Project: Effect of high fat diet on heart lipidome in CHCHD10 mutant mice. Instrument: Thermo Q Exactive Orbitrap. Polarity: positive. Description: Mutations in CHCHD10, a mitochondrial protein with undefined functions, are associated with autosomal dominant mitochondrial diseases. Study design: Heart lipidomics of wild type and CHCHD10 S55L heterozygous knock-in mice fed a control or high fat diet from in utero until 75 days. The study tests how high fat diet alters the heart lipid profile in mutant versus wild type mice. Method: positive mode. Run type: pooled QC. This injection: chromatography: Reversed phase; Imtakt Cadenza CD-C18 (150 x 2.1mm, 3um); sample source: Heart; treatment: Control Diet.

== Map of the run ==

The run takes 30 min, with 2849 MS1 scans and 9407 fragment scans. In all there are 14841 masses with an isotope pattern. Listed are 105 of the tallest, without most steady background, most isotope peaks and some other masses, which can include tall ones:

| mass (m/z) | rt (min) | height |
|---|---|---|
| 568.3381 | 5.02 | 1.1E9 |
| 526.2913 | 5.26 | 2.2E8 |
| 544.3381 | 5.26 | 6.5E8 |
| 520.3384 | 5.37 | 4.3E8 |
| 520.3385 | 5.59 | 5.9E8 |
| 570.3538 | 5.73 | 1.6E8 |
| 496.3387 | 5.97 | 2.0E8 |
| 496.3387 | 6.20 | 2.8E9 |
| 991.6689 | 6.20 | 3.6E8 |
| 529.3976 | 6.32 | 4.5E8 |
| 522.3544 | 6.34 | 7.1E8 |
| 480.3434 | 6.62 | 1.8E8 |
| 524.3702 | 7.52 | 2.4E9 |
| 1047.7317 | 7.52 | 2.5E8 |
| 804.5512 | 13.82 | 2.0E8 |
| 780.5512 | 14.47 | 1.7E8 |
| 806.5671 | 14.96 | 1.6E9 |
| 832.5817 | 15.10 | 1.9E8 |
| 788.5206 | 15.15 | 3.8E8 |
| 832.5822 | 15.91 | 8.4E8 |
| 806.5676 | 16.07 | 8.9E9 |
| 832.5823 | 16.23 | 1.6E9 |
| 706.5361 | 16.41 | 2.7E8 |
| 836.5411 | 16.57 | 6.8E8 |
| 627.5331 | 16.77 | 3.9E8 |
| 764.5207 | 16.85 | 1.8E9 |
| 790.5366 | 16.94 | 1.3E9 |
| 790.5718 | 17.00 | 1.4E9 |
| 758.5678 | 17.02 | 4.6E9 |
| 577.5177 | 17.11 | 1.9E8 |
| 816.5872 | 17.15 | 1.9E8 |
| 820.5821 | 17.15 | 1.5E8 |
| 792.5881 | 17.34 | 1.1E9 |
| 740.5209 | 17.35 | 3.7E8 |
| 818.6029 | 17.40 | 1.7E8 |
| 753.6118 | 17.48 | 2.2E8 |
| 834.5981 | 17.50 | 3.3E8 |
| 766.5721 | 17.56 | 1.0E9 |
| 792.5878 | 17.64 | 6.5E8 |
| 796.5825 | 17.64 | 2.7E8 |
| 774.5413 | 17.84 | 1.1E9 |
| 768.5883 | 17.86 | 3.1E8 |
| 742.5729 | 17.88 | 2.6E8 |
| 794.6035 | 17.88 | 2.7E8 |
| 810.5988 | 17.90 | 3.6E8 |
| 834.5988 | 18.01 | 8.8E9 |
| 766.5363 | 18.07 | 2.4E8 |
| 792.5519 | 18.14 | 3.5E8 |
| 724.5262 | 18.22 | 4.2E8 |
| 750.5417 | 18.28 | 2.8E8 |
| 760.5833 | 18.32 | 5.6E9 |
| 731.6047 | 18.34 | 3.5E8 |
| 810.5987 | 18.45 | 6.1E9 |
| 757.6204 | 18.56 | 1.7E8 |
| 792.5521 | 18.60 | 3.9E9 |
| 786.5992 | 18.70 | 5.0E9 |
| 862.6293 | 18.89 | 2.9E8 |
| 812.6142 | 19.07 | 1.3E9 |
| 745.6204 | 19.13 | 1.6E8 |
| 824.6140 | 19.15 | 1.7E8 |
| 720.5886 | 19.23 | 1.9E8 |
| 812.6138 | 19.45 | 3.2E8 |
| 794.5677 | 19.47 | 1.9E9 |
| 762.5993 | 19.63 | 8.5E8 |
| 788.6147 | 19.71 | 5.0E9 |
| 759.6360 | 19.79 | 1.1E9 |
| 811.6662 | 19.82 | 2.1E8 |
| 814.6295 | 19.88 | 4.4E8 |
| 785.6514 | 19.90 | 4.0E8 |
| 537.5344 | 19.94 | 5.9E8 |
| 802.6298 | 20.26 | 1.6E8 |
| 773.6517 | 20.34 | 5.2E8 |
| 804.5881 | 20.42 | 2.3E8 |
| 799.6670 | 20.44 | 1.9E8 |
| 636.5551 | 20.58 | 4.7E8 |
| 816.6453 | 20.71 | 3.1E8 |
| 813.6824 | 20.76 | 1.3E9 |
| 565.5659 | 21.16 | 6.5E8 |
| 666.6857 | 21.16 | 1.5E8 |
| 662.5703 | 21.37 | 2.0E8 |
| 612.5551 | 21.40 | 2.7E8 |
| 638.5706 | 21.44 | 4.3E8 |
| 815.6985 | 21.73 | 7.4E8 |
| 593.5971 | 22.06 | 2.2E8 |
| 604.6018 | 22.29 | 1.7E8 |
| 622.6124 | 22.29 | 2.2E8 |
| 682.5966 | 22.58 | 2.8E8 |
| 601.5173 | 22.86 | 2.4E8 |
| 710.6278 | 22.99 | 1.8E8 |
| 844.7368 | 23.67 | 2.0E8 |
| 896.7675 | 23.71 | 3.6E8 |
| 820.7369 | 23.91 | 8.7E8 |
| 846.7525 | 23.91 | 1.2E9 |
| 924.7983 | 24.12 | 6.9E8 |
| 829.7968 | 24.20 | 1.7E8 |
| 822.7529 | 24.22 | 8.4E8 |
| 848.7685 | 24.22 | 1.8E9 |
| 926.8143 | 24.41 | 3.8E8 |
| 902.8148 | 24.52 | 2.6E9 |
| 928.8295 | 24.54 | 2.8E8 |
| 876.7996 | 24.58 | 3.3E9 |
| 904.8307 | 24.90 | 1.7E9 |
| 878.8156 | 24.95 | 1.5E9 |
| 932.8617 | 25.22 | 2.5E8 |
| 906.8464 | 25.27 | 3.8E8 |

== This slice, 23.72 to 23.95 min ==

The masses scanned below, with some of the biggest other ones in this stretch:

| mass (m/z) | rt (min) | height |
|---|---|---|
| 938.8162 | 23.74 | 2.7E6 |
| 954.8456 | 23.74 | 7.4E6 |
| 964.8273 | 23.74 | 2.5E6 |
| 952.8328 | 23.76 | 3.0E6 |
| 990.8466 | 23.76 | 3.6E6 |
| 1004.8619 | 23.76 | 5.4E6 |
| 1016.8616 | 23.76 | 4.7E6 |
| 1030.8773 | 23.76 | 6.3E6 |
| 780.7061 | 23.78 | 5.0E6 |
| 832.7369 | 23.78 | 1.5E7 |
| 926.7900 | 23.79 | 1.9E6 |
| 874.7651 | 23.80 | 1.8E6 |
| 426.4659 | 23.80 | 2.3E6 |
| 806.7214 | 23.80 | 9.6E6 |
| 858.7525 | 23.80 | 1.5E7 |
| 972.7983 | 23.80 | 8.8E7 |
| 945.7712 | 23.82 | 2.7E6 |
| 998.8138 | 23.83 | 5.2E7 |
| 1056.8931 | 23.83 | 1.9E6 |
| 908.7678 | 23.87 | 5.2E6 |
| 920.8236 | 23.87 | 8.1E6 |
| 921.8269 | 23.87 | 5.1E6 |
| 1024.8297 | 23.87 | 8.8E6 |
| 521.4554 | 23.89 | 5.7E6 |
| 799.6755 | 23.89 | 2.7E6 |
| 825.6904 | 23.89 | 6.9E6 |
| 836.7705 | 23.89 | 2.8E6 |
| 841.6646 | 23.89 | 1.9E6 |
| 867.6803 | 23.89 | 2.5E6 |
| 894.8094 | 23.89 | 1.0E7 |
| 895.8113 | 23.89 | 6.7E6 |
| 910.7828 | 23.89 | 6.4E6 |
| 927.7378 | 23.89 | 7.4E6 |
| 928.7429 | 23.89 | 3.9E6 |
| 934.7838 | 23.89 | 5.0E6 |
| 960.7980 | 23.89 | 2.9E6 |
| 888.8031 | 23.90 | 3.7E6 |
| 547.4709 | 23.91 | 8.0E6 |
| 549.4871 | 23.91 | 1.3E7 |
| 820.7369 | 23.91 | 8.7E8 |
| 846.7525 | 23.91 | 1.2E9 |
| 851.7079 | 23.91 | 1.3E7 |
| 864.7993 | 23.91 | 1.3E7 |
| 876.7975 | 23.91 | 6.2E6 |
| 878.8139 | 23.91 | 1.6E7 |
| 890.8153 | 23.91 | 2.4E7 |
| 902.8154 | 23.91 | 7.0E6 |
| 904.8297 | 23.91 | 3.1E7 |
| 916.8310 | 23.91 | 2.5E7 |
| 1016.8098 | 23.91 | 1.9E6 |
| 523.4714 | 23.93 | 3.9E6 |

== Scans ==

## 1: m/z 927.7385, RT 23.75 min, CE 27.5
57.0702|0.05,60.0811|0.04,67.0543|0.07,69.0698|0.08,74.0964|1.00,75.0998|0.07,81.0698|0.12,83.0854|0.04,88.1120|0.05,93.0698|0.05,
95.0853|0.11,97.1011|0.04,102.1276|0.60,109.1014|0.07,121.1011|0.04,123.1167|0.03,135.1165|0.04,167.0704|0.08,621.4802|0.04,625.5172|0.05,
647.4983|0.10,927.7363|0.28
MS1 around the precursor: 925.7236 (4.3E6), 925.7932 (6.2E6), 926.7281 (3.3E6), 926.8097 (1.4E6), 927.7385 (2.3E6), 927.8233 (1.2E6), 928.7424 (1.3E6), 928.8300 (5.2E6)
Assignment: Ion formula probably C59H100NaO6+. Some main peaks are unassigned, so the spectrum may be mixed.

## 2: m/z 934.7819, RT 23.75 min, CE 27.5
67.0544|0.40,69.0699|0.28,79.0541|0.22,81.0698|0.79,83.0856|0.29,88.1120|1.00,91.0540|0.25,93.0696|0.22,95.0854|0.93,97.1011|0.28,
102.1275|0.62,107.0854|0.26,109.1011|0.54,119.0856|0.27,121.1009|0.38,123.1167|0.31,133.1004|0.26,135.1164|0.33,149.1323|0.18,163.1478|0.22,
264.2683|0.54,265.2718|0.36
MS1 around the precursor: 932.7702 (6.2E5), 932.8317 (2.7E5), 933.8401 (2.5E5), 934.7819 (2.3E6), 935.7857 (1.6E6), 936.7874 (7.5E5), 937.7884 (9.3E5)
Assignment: Ion formula probably C60H104NO6+. (p = 0.74).
Assigned peaks:
264.2683: C18H34N+
163.1478: C12H19+
149.1323: C11H17+
135.1164: C10H15+
133.1004: C10H13+
123.1167: C9H15+
121.1009: C9H13+
119.0856: C9H11+
109.1011: C8H13+
107.0854: C8H11+
97.1011: C7H13+
95.0854: C7H11+
93.0696: C7H9+
91.0540: C7H7+
83.0856: C6H11+
81.0698: C6H9+
79.0541: C6H7+
69.0699: C5H9+
67.0544: C5H7+

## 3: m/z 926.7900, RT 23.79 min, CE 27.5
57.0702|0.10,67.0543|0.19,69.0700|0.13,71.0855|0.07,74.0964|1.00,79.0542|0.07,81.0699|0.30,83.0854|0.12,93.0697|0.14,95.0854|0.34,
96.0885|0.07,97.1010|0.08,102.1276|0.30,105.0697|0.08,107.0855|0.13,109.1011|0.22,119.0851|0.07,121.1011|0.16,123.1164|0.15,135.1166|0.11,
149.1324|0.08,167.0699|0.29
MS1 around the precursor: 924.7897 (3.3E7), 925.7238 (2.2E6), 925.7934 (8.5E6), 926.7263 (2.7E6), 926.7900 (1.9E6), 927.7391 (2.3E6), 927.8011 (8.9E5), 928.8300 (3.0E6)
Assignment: By mass alone: 149.1324 C11H17+, 135.1166 C10H15+, 123.1164 C9H15+, 121.1011 C9H13+, 119.0851 C9H11+, 109.1011 C8H13+, 107.0855 C8H11+, 105.0697 C8H9+, 102.1276 C6H16N+, 97.1010 C7H13+, 95.0854 C7H11+, 93.0697 C7H9+, 83.0854 C6H11+, 81.0699 C6H9+, 79.0542 C6H7+, 74.0964 C4H12N+, 71.0855 C5H11+, 69.0700 C5H9+, 67.0543 C5H7+, 57.0702 C4H9+. The spectrum may be mixed.

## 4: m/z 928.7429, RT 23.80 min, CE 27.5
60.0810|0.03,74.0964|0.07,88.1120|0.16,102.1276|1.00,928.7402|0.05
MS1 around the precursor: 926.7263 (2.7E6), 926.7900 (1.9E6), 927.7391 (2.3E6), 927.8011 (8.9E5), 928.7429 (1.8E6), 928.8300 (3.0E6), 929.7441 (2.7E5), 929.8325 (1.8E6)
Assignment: By mass alone: 102.1276 C6H16N+, 88.1120 C5H14N+, 74.0964 C4H12N+. The spectrum may be mixed.

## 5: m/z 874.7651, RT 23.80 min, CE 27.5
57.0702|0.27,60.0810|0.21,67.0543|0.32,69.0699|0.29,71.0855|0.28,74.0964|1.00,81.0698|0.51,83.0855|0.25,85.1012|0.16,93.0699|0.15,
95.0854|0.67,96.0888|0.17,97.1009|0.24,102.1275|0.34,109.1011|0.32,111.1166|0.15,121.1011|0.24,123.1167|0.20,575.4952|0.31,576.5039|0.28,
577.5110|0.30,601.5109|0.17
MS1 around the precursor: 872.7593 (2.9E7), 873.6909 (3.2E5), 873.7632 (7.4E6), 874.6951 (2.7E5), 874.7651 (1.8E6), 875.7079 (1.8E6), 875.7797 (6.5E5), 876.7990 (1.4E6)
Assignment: By mass alone: 123.1167 C9H15+, 121.1011 C9H13+, 111.1166 C8H15+, 109.1011 C8H13+, 102.1275 C6H16N+, 97.1009 C7H13+, 95.0854 C7H11+, 93.0699 C7H9+, 85.1012 C6H13+, 83.0855 C6H11+, 81.0698 C6H9+, 74.0964 C4H12N+, 71.0855 C5H11+, 69.0699 C5H9+, 67.0543 C5H7+, 60.0810 C3H10N+, 57.0702 C4H9+.

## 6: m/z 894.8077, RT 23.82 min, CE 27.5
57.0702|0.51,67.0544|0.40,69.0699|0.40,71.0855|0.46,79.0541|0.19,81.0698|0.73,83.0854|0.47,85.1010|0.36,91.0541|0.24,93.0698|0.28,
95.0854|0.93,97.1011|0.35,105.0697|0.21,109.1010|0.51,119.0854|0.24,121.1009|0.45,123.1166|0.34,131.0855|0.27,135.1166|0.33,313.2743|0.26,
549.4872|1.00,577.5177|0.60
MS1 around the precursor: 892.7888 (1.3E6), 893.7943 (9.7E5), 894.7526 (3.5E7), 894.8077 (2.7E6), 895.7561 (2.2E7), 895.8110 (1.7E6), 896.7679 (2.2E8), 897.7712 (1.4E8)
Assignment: By mass alone: 135.1166 C10H15+, 131.0855 C10H11+, 123.1166 C9H15+, 121.1009 C9H13+, 119.0854 C9H11+, 109.1010 C8H13+, 105.0697 C8H9+, 97.1011 C7H13+, 95.0854 C7H11+, 93.0698 C7H9+, 91.0541 C7H7+, 85.1010 C6H13+, 83.0854 C6H11+, 81.0698 C6H9+, 79.0541 C6H7+, 71.0855 C5H11+, 69.0699 C5H9+, 67.0544 C5H7+, 57.0702 C4H9+. Often a marker: 91.0541 (benzyl or tropylium); isomers are possible. The spectrum may be mixed.

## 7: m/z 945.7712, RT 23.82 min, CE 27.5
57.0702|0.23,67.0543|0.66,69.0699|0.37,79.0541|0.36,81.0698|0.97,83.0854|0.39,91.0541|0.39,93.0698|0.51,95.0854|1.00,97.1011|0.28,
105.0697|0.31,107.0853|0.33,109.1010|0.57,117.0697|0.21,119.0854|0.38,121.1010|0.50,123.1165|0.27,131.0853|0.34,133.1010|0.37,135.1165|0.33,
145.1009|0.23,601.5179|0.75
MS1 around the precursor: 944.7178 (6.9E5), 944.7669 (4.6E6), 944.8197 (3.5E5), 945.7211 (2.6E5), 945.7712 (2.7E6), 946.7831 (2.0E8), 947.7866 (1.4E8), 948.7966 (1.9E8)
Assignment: Ion formula probably C61H102NO6+.

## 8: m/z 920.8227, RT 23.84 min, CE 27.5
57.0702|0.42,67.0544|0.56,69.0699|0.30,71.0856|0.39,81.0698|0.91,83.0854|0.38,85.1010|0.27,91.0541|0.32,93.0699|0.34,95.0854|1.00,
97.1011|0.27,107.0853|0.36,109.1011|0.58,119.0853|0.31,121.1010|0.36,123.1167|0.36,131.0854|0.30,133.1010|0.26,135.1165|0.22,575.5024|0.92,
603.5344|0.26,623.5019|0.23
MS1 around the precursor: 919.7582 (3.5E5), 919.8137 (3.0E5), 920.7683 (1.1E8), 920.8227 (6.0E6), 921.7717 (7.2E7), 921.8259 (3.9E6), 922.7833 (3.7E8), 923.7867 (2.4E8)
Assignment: By mass alone: 135.1165 C10H15+, 133.1010 C10H13+, 131.0854 C10H11+, 123.1167 C9H15+, 121.1010 C9H13+, 119.0853 C9H11+, 109.1011 C8H13+, 107.0853 C8H11+, 97.1011 C7H13+, 95.0854 C7H11+, 93.0699 C7H9+, 91.0541 C7H7+, 85.1010 C6H13+, 83.0854 C6H11+, 81.0698 C6H9+, 71.0856 C5H11+, 69.0699 C5H9+, 67.0544 C5H7+, 57.0702 C4H9+. Often a marker: 91.0541 (benzyl or tropylium); isomers are possible. The spectrum may be mixed.

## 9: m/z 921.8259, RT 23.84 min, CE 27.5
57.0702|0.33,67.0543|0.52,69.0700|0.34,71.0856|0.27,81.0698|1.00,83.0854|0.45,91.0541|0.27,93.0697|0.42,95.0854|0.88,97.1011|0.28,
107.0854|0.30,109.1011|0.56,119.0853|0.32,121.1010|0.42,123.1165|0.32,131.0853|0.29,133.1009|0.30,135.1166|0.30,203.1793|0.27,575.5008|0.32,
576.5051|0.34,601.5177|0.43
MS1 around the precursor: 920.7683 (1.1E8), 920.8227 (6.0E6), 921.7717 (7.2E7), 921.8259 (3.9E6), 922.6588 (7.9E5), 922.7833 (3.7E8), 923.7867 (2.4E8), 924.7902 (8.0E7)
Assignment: Ion formula probably C61H109O5+. The spectrum may be mixed.
Assigned peaks:
601.5177: C39H69O4+
575.5008: C37H67O4+
203.1793: C15H23+
135.1166: C10H15+
133.1009: C10H13+
131.0853: C10H11+
123.1165: C9H15+
121.1010: C9H13+
119.0853: C9H11+
109.1011: C8H13+
107.0854: C8H11+
97.1011: C7H13+
95.0854: C7H11+
93.0697: C7H9+
91.0541: C7H7+
83.0854: C6H11+
81.0698: C6H9+
71.0856: C5H11+
69.0700: C5H9+
67.0543: C5H7+
57.0702: C4H9+

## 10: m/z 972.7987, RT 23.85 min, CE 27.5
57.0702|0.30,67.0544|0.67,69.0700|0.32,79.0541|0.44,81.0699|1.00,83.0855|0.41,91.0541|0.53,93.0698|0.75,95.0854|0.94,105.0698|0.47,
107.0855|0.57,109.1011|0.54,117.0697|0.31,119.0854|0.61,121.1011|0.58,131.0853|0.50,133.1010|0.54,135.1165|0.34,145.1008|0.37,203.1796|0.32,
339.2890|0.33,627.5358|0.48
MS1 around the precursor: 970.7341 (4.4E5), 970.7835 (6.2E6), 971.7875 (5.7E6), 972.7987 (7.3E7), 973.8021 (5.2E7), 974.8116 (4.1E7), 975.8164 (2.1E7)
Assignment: The ion is C63H106NO6+. (p = 1.00).
Assigned peaks:
339.2890: C21H39O3+
203.1796: C15H23+
145.1008: C11H13+
135.1165: C10H15+
133.1010: C10H13+
131.0853: C10H11+
121.1011: C9H13+
119.0854: C9H11+
117.0697: C9H9+
109.1011: C8H13+
107.0855: C8H11+
105.0698: C8H9+
95.0854: C7H11+
93.0698: C7H9+
91.0541: C7H7+
83.0855: C6H11+
81.0699: C6H9+
79.0541: C6H7+
69.0700: C5H9+
67.0544: C5H7+
57.0702: C4H9+

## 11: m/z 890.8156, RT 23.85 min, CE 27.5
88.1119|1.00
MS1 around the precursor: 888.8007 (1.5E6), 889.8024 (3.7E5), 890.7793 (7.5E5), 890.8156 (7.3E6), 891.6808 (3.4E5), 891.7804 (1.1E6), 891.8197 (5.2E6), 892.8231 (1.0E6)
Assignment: Ion formula probably C56H108NO6+. (p = 0.89) Class: Glycerolipids.

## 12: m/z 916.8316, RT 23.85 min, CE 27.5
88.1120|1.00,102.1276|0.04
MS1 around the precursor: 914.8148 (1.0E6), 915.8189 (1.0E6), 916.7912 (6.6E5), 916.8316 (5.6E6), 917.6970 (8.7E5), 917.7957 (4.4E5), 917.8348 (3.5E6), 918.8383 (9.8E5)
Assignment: Ion formula probably C58H110NO6+. (p = 0.83)

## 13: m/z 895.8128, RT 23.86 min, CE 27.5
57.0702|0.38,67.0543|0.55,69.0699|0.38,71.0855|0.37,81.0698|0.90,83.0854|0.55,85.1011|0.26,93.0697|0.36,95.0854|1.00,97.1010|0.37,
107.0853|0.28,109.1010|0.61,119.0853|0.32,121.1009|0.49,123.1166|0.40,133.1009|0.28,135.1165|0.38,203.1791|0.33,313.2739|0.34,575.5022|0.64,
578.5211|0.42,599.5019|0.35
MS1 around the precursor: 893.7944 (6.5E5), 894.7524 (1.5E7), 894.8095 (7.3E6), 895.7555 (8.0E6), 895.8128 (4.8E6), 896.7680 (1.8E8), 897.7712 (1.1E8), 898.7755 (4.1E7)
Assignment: By mass alone: 135.1165 C10H15+, 133.1009 C10H13+, 123.1166 C9H15+, 121.1009 C9H13+, 119.0853 C9H11+, 109.1010 C8H13+, 107.0853 C8H11+, 97.1010 C7H13+, 95.0854 C7H11+, 93.0697 C7H9+, 85.1011 C6H13+, 83.0854 C6H11+, 81.0698 C6H9+, 71.0855 C5H11+, 69.0699 C5H9+, 67.0543 C5H7+, 57.0702 C4H9+. The spectrum may be mixed.

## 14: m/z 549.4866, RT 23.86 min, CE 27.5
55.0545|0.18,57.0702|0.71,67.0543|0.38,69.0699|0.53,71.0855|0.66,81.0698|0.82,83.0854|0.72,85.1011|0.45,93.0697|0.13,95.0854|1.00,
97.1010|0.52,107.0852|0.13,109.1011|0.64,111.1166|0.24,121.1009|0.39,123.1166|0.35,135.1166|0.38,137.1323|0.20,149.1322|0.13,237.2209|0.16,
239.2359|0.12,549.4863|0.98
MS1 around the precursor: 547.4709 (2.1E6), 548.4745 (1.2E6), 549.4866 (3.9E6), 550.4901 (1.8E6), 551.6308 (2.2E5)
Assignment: The ion is C35H65O4+. (p = 1.00).
Assigned peaks:
549.4863: precursor
239.2359: C16H31O+
237.2209: C16H29O+
149.1322: C11H17+
137.1323: C10H17+
135.1166: C10H15+
123.1166: C9H15+
121.1009: C9H13+
111.1166: C8H15+
109.1011: C8H13+
107.0852: C8H11+
97.1010: C7H13+
95.0854: C7H11+
93.0697: C7H9+
85.1011: C6H13+
83.0854: C6H11+
81.0698: C6H9+
71.0855: C5H11+
69.0699: C5H9+
67.0543: C5H7+
57.0702: C4H9+
55.0545: C4H7+

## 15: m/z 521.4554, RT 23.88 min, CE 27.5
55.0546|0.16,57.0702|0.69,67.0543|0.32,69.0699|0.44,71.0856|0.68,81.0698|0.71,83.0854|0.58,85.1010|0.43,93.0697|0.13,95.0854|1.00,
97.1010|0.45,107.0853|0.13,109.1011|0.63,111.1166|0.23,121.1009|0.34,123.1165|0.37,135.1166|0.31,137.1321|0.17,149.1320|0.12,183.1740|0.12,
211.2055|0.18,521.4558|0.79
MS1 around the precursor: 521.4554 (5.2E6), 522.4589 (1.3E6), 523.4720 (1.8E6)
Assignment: The ion is C33H61O4+. (p = 0.99).
Assigned peaks:
521.4558: precursor
211.2055: C14H27O+
183.1740: C12H23O+
149.1320: C11H17+
137.1321: C10H17+
135.1166: C10H15+
123.1165: C9H15+
121.1009: C9H13+
111.1166: C8H15+
109.1011: C8H13+
107.0853: C8H11+
97.1010: C7H13+
95.0854: C7H11+
93.0697: C7H9+
85.1010: C6H13+
83.0854: C6H11+
81.0698: C6H9+
71.0856: C5H11+
69.0699: C5H9+
67.0543: C5H7+
57.0702: C4H9+
55.0546: C4H7+

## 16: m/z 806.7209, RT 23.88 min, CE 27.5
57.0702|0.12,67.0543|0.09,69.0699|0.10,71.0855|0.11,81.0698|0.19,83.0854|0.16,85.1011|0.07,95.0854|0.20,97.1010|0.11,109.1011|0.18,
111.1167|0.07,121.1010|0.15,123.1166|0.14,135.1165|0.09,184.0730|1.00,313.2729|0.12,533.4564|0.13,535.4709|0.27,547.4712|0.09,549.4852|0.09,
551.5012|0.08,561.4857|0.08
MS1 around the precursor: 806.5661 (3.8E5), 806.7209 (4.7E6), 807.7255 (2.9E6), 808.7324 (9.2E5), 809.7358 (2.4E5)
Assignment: triacylglycerol; TG 47:2; C50H92O6; [M+NH4]+.
Assigned peaks:
561.4857: C36H65O4+
551.5012: C35H67O4+
549.4852: C35H65O4+
547.4712: C35H63O4+
535.4709: C34H63O4+
533.4564: C34H61O4+
313.2729: C19H37O3+
135.1165: C10H15+
123.1166: C9H15+
121.1010: C9H13+
111.1167: C8H15+
109.1011: C8H13+
97.1010: C7H13+
95.0854: C7H11+
85.1011: C6H13+
83.0854: C6H11+
81.0698: C6H9+
71.0855: C5H11+
69.0699: C5H9+
67.0543: C5H7+
57.0702: C4H9+

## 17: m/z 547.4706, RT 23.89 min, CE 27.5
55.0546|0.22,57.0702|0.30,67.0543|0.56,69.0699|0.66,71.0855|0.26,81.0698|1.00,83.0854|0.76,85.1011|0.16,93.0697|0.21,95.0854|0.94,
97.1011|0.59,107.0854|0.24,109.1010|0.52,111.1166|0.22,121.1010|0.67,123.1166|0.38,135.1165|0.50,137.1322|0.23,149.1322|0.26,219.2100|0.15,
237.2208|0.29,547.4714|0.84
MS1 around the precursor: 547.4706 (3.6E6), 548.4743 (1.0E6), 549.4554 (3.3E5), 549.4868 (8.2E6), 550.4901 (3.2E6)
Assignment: The ion is C35H63O4+. (p = 0.99).
Assigned peaks:
547.4714: precursor
237.2208: C16H29O+
219.2100: C16H27+
149.1322: C11H17+
137.1322: C10H17+
135.1165: C10H15+
123.1166: C9H15+
121.1010: C9H13+
111.1166: C8H15+
109.1010: C8H13+
107.0854: C8H11+
97.1011: C7H13+
95.0854: C7H11+
93.0697: C7H9+
85.1011: C6H13+
83.0854: C6H11+
81.0698: C6H9+
71.0855: C5H11+
69.0699: C5H9+
67.0543: C5H7+
57.0702: C4H9+
55.0546: C4H7+

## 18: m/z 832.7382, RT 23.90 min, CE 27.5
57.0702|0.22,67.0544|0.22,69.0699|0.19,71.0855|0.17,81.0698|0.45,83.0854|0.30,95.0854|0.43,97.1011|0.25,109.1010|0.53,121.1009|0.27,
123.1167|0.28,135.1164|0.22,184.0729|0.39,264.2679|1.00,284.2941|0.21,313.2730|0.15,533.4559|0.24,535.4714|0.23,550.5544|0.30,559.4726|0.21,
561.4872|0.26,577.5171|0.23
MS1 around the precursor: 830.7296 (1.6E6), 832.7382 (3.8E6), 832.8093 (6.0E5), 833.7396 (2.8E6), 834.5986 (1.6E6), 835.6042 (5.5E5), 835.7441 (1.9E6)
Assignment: Formula only (level 4): ion C52H98NO6+; adduct uncertain.
Assigned peaks:
577.5171: C37H69O4+
561.4872: C36H65O4+
559.4726: C36H63O4+
550.5544: C36H72NO2+
535.4714: C34H63O4+
533.4559: C34H61O4+
313.2730: C19H37O3+
284.2941: C18H38NO+
264.2679: C18H34N+
135.1164: C10H15+
123.1167: C9H15+
121.1009: C9H13+
109.1010: C8H13+
97.1011: C7H13+
95.0854: C7H11+
83.0854: C6H11+
81.0698: C6H9+
71.0855: C5H11+
69.0699: C5H9+
67.0544: C5H7+
57.0702: C4H9+

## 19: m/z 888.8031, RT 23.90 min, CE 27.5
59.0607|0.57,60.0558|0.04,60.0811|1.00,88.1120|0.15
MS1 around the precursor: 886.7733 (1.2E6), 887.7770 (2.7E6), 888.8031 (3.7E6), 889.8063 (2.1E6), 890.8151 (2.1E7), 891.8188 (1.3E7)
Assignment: Ion formula probably C56H106NO6+. This scan alone may not settle the call. (p = 0.80)

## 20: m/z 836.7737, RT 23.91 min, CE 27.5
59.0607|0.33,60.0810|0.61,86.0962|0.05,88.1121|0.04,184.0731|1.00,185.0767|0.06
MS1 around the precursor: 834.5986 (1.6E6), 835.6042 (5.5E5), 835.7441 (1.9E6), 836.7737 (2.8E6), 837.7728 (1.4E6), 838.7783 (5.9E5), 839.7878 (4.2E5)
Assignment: By mass alone: 86.0962 C5H12N+, 60.0810 C3H10N+, 59.0607 C2H7N2+.

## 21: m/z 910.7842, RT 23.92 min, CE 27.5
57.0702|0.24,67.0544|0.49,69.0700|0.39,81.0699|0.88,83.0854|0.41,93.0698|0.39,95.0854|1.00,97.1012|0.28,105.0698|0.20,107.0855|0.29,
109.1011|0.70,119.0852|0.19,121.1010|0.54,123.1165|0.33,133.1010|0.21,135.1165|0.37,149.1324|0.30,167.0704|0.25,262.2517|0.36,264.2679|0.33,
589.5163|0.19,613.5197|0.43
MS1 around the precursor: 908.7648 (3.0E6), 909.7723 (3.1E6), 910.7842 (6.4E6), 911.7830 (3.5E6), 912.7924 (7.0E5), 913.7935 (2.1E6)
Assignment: The ion is C58H104NO6+. (p = 0.99). Class: Glycerolipids.
Assigned peaks:
613.5197: C40H69O4+
589.5163: C38H69O4+
264.2679: C18H34N+
262.2517: C18H32N+
167.0704: C9H11O3+
149.1324: C11H17+
135.1165: C10H15+
133.1010: C10H13+
123.1165: C9H15+
121.1010: C9H13+
119.0852: C9H11+
109.1011: C8H13+
107.0855: C8H11+
105.0698: C8H9+
97.1012: C7H13+
95.0854: C7H11+
93.0698: C7H9+
83.0854: C6H11+
81.0699: C6H9+
69.0700: C5H9+
67.0544: C5H7+
57.0702: C4H9+

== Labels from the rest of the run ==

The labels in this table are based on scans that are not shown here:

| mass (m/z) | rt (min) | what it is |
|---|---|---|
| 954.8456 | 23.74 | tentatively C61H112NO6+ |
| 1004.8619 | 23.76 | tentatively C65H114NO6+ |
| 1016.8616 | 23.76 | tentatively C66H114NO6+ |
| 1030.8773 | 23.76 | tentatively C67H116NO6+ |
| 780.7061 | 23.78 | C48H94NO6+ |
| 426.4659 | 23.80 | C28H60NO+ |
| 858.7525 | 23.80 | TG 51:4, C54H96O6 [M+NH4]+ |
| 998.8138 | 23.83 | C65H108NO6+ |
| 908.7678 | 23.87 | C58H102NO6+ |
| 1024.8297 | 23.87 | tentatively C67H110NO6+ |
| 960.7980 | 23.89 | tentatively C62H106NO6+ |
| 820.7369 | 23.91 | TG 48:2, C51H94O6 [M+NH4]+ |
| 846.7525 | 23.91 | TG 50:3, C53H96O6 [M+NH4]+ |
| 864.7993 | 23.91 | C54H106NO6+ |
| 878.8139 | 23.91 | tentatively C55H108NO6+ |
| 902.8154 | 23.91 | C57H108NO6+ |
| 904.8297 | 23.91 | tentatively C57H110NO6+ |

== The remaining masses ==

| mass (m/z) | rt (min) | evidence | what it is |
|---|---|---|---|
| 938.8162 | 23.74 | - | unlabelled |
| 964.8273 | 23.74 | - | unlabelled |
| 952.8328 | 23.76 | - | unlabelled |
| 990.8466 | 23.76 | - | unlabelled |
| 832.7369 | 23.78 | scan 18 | C52H98NO6+ |
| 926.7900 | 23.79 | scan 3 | unlabelled |
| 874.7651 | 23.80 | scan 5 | unlabelled |
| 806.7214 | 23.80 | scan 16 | TG 47:2, C50H92O6 [M+NH4]+ |
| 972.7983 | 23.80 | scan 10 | C63H106NO6+ |
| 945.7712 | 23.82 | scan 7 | perhaps an isotope peak of C61H102NO6+ |
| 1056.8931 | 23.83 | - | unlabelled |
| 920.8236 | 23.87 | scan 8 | unlabelled |
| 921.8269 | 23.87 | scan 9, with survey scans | probably an isotope peak of 920.8236, and not the ion that its scan alone suggests |
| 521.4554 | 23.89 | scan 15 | C33H61O4+ |
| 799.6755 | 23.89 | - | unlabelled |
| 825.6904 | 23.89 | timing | probably [M+Na]+ of the molecule that gives 820.7369 (TG 48:2) |
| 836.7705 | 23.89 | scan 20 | unlabelled |
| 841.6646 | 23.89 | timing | probably [M+K]+ of the molecule that gives 820.7369 (TG 48:2) |
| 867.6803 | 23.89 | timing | probably [M+K]+ of the molecule that gives 846.7525 (TG 50:3) |
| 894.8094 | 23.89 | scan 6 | unlabelled |
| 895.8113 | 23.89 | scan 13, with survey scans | probably an isotope peak of 894.8094 |
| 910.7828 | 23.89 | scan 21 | C58H104NO6+ |
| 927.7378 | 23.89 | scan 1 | tentatively C59H100NaO6+ (the spectrum may be mixed) |
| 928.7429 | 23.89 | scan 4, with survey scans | probably an isotope peak of 927.7378 |
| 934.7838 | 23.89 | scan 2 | tentatively C60H104NO6+ |
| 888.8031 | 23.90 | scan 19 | tentatively C56H106NO6+ |
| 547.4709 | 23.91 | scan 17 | C35H63O4+ |
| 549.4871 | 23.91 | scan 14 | C35H65O4+ |
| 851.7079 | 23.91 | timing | probably [M+Na]+ of the molecule that gives 846.7525 (TG 50:3) |
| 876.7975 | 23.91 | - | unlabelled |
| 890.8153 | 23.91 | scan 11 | tentatively C56H108NO6+ |
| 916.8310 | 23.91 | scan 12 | tentatively C58H110NO6+ |
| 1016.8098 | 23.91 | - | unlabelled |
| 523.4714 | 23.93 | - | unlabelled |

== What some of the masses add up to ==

- At 23.91 min, 3 masses probably come from one molecule, TG 50:3 (C53H96O6): 846.7525 [M+NH4]+, 851.7079 [M+Na]+ and 867.6803 [M+K]+.
- At 23.91 min, 3 masses probably come from one molecule, TG 48:2 (C51H94O6): 820.7369 [M+NH4]+, 825.6904 [M+Na]+ and 841.6646 [M+K]+.